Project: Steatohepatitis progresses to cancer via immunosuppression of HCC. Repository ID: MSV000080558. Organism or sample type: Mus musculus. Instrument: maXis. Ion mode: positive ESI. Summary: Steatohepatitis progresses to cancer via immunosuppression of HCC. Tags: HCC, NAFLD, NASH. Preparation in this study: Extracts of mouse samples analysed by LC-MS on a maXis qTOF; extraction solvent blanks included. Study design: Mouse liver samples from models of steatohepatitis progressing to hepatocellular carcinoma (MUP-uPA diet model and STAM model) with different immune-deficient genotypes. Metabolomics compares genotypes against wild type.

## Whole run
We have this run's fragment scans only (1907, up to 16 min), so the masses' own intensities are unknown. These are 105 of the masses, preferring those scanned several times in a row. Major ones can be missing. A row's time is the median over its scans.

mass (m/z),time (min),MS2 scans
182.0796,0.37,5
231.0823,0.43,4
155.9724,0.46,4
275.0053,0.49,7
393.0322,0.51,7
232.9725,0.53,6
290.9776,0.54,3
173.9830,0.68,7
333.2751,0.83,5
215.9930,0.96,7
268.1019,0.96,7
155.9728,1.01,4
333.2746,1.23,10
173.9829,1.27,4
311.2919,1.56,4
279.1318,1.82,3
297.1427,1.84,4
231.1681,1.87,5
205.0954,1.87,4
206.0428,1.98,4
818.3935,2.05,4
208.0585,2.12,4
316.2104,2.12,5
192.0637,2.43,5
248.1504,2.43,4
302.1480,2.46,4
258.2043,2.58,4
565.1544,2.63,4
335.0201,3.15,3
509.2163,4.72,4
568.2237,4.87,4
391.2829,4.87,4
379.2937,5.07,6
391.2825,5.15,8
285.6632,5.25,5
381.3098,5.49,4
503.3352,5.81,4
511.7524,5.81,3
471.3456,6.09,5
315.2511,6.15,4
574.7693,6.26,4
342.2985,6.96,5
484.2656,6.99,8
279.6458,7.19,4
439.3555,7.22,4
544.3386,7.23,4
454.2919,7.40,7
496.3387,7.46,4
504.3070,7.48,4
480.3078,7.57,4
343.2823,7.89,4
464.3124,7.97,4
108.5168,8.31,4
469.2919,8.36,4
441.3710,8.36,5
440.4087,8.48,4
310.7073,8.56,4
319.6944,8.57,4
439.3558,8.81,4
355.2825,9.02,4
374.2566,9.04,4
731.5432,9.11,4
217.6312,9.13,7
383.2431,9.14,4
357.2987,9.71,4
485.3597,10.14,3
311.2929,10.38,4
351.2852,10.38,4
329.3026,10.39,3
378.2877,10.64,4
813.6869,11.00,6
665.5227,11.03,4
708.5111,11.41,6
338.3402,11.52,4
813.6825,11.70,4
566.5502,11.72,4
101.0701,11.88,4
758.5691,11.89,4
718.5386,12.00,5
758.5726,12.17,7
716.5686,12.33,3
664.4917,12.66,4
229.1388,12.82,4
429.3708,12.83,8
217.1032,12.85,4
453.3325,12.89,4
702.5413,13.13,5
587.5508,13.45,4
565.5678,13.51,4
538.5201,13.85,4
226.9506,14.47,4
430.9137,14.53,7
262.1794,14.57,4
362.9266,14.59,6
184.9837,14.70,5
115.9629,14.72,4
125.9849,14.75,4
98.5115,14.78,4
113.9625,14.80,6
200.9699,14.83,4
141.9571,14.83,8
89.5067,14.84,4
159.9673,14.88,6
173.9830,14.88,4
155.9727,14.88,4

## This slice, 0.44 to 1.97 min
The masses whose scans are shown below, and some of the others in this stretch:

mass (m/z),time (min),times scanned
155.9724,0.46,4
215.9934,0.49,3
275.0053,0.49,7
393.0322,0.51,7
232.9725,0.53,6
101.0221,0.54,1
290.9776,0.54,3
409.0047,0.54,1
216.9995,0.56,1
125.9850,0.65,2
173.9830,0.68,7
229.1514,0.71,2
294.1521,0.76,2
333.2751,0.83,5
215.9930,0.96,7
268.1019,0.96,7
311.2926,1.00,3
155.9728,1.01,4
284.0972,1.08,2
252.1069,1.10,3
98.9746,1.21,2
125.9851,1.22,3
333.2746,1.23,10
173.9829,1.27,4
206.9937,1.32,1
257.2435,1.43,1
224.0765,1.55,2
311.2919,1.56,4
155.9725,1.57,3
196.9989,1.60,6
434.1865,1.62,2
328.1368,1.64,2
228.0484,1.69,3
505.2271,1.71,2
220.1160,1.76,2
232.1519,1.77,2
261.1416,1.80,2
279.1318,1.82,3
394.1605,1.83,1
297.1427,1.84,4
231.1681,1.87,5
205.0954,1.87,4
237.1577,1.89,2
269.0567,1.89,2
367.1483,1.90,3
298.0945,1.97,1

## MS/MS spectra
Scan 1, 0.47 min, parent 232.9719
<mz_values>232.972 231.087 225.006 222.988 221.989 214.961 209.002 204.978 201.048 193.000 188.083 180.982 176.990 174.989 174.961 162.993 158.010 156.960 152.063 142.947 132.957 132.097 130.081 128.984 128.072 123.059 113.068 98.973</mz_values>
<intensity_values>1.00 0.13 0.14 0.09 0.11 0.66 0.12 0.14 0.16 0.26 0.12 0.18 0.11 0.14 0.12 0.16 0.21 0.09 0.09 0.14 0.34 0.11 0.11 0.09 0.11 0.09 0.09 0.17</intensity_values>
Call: Precursor loses H2O to 214.961, CO to 204.978.

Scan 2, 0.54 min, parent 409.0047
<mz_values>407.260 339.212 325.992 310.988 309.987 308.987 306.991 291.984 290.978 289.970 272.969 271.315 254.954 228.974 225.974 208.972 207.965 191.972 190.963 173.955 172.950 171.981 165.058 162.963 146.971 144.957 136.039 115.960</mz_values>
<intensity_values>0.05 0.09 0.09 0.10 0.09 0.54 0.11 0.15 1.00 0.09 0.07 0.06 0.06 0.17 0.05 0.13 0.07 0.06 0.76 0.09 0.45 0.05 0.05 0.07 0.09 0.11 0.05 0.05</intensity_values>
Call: Reads as inorganic or metal-containing ion.

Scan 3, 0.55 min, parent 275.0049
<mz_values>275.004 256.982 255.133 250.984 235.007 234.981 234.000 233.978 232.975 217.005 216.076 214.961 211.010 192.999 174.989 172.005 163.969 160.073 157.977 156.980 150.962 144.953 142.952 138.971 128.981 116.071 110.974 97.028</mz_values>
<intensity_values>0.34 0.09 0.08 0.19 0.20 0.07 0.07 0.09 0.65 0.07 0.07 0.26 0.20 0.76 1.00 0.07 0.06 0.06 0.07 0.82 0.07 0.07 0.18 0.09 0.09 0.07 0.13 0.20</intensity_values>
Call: Reads as metal adduct ion. A better scan would help confirm this.

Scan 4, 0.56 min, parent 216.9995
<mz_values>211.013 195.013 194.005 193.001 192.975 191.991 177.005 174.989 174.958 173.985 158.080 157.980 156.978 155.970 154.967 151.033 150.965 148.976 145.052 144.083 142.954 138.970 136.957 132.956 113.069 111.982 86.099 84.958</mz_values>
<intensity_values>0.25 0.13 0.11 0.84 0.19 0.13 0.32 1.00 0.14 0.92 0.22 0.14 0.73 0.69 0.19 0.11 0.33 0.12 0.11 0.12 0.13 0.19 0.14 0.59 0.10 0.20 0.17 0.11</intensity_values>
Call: Precursor loses C2H2O to 174.989, C2H4O2 to 156.978, C5H8O4 to 84.958.

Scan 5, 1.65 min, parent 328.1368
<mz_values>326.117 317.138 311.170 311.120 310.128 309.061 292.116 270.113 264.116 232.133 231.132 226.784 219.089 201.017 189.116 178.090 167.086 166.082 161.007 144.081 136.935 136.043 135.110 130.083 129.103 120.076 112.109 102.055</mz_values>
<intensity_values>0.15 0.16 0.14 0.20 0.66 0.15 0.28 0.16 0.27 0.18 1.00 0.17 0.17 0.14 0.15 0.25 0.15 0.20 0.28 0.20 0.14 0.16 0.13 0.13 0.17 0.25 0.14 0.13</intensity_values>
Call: The ion is C15H22NO7+. A better scan would help confirm this. Much of the strong signal is not assigned to this ion.

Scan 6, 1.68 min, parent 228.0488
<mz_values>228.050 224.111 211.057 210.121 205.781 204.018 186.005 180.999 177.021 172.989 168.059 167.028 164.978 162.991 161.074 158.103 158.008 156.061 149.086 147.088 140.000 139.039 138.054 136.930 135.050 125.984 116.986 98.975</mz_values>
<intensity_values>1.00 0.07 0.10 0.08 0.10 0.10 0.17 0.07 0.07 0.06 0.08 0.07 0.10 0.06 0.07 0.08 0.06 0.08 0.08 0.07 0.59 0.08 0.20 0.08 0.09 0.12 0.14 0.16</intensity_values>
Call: Best ion formula, uncertain: C9H10NO6+. A better scan would help confirm this.

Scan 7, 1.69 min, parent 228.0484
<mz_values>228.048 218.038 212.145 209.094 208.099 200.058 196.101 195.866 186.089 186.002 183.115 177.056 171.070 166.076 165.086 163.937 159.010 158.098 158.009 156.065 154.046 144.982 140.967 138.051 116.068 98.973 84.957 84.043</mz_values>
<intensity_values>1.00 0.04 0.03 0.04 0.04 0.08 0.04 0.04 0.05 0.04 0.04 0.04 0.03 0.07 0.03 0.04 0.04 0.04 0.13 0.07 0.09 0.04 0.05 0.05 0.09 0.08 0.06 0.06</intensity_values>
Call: The ion is C9H10NO6+. A better scan would help confirm this.

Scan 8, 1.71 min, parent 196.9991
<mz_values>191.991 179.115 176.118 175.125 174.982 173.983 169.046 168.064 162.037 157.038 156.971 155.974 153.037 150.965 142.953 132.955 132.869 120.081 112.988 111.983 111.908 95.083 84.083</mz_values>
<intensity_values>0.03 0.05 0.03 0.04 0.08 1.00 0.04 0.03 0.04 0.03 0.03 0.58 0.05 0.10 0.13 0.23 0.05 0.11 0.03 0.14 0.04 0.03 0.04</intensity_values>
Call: Reads as inorganic or metal-containing ion.

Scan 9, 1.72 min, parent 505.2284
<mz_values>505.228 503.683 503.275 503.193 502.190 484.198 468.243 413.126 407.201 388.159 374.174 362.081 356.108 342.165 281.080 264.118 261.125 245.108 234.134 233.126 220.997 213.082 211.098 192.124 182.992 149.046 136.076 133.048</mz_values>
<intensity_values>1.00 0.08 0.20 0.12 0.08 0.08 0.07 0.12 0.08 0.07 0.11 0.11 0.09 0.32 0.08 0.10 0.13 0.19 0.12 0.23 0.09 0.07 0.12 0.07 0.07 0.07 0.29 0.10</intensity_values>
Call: [2M+H]+ of C12H16N2O4; a weak lead is Ser-phe, NC(CO)C(=O)NC(Cc1ccccc1)C(=O)O or something close to it. Another ion of the same compound would help confirm this.
Peaks: 136.076 = C8H10NO+; 149.046 = C6H5N4O+; 192.124 = C8H18NO4+; 213.082 = C4H13N4O6+; 234.134 = C10H20NO5+; 264.118 = C9H18N3O6+; 281.080 = C17H13O4+; 342.165 = C15H24N3O6+ (C9H9NO2 lost); 356.108 = C14H18N3O8+ (C10H15N lost); 505.228 = C24H33N4O8+ (precursor)

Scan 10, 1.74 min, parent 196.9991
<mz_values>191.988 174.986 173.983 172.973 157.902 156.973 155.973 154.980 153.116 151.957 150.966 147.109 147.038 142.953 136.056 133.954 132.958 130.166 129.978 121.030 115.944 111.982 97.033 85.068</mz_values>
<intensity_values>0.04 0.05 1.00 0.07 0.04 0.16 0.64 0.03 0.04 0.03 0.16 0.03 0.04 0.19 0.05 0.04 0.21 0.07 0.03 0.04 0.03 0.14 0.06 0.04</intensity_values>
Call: Reads as inorganic or metal-containing ion.

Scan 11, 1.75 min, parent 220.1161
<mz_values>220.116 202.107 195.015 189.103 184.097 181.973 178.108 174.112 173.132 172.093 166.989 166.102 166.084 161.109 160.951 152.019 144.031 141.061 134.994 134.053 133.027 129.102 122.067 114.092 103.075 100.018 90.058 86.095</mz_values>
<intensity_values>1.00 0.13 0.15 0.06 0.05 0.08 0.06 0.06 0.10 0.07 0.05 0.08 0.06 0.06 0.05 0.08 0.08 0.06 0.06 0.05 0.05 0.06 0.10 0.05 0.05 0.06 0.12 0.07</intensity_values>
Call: The ion is C9H18NO5+. A better scan would help confirm this.

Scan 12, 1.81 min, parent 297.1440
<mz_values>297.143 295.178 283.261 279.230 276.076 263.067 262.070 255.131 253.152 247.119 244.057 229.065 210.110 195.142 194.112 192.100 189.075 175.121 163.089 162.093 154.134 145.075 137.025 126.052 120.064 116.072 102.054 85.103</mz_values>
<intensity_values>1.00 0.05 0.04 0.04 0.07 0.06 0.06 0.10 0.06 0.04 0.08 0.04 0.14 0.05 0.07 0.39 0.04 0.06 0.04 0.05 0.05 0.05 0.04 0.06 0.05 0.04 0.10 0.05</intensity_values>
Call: The ion is C14H21N2O5+. A better scan would help confirm this.

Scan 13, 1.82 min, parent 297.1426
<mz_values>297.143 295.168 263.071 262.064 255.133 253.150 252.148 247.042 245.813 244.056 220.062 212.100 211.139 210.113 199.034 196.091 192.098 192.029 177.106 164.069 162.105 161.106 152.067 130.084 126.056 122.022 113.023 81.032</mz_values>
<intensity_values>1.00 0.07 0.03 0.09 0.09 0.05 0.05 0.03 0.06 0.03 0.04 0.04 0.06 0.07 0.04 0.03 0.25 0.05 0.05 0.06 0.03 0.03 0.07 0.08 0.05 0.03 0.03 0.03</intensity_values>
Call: C14H21N2O5+; most likely C14H20N2O5 as [M+H]+. No structure assigned. Likely class: Carboxylic acids and derivatives. A better scan would help confirm this.
Chance of each structure for C14H20N2O5 [M+H]+: 0.06 CC(=O)NC(CCCCn1cc(O)c(=O)cc1C)C(=O)O (in silico); 0.04 CC(=O)NC(CCCCn1ccc(=O)c(O)c1C)C(=O)O (in silico); 0.03 CC(=O)NC(CCCCNCC(=O)c1ccco1)C(=O)O (in silico); 0.87 none of these
Peaks: 81.032 = C5H5O+; 113.023 = C5H5O3+ (C9H16N2O2 lost); 122.022 = C6H4NO2+ (C8H17NO3 lost); 126.056 = C6H8NO2+ (C8H13NO3 lost); 130.084 = C6H12NO2+ (C8H9NO3 lost); 161.106 = C10H13N2+ (C4H8O5 lost); 164.069 = C9H10NO2+ (C5H11NO3 lost); 199.034 = C7H7N2O5+ (C7H14 lost); 210.113 = C11H16NO3+ (C3H5NO2 lost); 220.062 = C11H10NO4+; 255.133 = C12H19N2O4+ (C2H2O lost); 297.143 = C14H21N2O5+ (precursor)

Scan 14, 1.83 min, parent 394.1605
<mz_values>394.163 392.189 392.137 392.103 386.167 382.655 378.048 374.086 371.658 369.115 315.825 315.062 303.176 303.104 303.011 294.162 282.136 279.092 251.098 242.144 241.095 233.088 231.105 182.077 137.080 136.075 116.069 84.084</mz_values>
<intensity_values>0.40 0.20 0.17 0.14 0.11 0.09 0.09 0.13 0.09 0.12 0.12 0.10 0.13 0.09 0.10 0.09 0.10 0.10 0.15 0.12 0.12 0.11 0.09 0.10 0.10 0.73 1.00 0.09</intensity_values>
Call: C18H24N3O7+; most likely C18H23N3O7 as [M+H]+. No structure assigned.
Chance of each structure for C18H23N3O7 [M+H]+: 0.22 Asp-Tyr-Pro, NC(CC(=O)O)C(=O)NC(Cc1ccc(O)cc1)C(=O)N1CCCC1C(=O)O; 0.22 Tyr-Asp-Pro, NC(Cc1ccc(O)cc1)C(=O)NC(CC(=O)O)C(=O)N1CCCC1C(=O)O; 0.56 none of these
Peaks: 116.069 = C5H10NO2+; 136.075 = C8H10NO+; 182.077 = C4H12N3O5+; 241.095 = C14H13N2O2+ (C4H11NO5 lost); 394.163 = C18H24N3O7+ (precursor)

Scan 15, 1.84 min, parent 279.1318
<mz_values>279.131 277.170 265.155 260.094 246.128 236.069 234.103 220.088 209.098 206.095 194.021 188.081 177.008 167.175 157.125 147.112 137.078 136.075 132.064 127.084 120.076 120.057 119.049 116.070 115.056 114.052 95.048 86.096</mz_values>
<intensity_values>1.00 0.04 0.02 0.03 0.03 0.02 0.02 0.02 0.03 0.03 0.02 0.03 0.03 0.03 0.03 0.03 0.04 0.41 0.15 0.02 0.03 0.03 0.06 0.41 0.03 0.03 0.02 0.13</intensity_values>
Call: [M+H]+ of C14H18N2O4; a weak lead is tyrosyl-proline, NC(Cc1ccc(O)cc1)C(=O)N1CCCC1C(=O)O or something close to it. Likely class: Carboxylic acids and derivatives.
Chance of each structure for C14H18N2O4 [M+H]+: 0.34 tyrosyl-proline, NC(Cc1ccc(O)cc1)C(=O)N1CCCC1C(=O)O; 0.66 none of these
Peaks: 86.096 = C5H12N+ (C9H7NO4 lost); 95.048 = C6H7O+ (C8H12N2O3 lost); 116.070 = C5H10NO2+ (C9H9NO2 lost); 119.049 = C8H7O+ (C6H12N2O3 lost); 132.064 = C5H10NO3+ (C9H9NO lost); 136.075 = C8H10NO+ (C6H9NO3 lost); 147.112 = C6H15N2O2+ (C8H4O2 lost); 279.131 = C14H19N2O4+ (precursor)

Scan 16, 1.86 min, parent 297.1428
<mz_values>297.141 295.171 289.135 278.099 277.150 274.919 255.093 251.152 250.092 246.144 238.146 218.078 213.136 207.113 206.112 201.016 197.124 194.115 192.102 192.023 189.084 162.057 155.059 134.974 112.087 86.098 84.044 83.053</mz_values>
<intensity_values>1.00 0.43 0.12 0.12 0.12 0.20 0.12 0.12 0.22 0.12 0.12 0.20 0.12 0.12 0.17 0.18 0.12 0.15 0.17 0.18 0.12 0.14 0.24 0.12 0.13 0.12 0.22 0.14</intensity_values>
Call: Best ion formula, uncertain: C14H21N2O5+. A better scan would help confirm this.

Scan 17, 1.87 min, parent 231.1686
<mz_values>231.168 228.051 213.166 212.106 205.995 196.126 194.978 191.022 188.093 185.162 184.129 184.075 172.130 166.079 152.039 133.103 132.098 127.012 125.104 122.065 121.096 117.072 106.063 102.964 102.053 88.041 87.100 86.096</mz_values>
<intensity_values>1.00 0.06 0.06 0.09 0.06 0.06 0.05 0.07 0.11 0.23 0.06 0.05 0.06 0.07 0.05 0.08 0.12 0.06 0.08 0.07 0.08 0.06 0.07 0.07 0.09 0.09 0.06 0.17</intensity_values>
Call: The ion is C11H23N2O3+. A better scan would help confirm this.

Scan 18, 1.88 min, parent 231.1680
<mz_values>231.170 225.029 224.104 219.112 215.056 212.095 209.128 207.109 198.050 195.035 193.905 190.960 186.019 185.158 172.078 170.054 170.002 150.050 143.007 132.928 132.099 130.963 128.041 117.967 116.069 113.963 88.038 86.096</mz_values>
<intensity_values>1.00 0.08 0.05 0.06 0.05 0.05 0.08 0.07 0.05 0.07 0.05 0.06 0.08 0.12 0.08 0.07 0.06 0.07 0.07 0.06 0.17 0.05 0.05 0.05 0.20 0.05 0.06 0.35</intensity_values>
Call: The ion is C11H23N2O3+. A better scan would help confirm this.

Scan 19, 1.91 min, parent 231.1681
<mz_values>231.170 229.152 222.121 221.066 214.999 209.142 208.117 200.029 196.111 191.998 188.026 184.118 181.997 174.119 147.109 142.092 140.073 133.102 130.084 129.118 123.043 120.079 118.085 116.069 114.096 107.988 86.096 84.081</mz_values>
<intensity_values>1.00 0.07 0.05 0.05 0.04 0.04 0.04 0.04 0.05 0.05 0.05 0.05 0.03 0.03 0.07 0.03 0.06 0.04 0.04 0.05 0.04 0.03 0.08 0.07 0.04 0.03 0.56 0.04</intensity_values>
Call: C11H23N2O3+; most likely C11H22N2O3 as [M+H]+. No structure assigned. Likely class: Carboxylic acids and derivatives. A better scan would help confirm this.
Peaks: 84.081 = C5H10N+ (C6H13NO3 lost); 86.096 = C5H12N+ (C6H11NO3 lost); 118.085 = C5H12NO2+ (C6H11NO lost); 120.079 = C8H10N+; 123.043 = C7H7O2+; 133.102 = C10H13+; 231.170 = C11H23N2O3+ (precursor)

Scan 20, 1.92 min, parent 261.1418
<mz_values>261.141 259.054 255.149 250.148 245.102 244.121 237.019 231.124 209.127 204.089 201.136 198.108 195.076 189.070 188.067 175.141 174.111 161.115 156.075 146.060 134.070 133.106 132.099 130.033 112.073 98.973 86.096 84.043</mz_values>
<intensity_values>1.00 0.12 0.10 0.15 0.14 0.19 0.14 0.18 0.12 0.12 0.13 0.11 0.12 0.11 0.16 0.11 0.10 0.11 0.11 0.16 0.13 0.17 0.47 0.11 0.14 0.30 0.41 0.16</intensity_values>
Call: Precursor loses C3H2O3 to 175.141, C5H7NO3 to 132.099. By mass alone: 86.096 C5H12N+. Commonly read as 86.096 (leucine or isoleucine immonium), though other structures fit.

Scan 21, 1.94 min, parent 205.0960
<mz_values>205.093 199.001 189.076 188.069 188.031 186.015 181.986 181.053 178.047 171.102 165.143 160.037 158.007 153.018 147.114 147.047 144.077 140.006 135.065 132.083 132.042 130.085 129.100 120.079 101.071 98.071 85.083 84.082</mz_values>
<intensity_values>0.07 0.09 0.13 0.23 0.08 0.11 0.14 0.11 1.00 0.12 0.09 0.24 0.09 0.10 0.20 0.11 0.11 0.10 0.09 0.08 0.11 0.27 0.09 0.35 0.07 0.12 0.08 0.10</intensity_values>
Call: The ion is C11H13N2O2+. A better scan would help confirm this. Much of the strong signal is not assigned to this ion.

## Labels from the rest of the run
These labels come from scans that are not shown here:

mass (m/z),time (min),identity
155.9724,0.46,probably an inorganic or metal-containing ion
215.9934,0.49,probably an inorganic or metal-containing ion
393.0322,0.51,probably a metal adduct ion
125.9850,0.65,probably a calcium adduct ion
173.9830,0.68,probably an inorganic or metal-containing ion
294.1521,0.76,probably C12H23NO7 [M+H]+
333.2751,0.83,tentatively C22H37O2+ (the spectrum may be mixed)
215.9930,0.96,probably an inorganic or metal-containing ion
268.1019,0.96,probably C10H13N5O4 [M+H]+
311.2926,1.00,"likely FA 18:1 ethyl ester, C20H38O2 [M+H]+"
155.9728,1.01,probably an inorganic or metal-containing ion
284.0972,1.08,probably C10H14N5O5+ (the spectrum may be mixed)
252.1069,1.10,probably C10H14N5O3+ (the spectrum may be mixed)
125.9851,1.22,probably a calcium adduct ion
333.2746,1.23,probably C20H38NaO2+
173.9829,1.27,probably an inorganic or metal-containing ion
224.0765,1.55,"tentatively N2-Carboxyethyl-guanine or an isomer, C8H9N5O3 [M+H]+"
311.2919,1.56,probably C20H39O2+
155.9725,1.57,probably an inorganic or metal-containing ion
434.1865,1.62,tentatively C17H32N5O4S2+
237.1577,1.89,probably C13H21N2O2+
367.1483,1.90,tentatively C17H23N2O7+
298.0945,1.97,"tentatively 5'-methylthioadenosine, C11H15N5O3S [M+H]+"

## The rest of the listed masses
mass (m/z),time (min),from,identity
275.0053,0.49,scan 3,probably a metal adduct ion
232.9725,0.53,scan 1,unknown
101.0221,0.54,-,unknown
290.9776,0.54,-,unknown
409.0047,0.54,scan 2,probably an inorganic or metal-containing ion
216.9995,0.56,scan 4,unknown
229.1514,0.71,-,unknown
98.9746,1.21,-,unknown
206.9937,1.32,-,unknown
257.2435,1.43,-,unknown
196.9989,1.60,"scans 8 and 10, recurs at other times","probably an inorganic or metal-containing ion (perhaps background, or a peak's tail)"
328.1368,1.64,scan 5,probably C15H22NO7+ (the spectrum may be mixed)
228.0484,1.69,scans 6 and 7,tentatively C9H10NO6+
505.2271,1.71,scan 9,"tentatively Ser-phe or an isomer, C12H16N2O4 [2M+H]+"
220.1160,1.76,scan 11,probably C9H18NO5+
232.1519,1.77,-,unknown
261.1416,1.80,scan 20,unknown
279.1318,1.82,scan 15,"tentatively tyrosyl-proline or an isomer, C14H18N2O4 [M+H]+"
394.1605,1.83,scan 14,probably C18H23N3O7 [M+H]+
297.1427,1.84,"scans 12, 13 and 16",probably C14H20N2O5 [M+H]+
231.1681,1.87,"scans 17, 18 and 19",probably C11H22N2O3 [M+H]+
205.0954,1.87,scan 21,probably C11H13N2O2+ (the spectrum may be mixed)
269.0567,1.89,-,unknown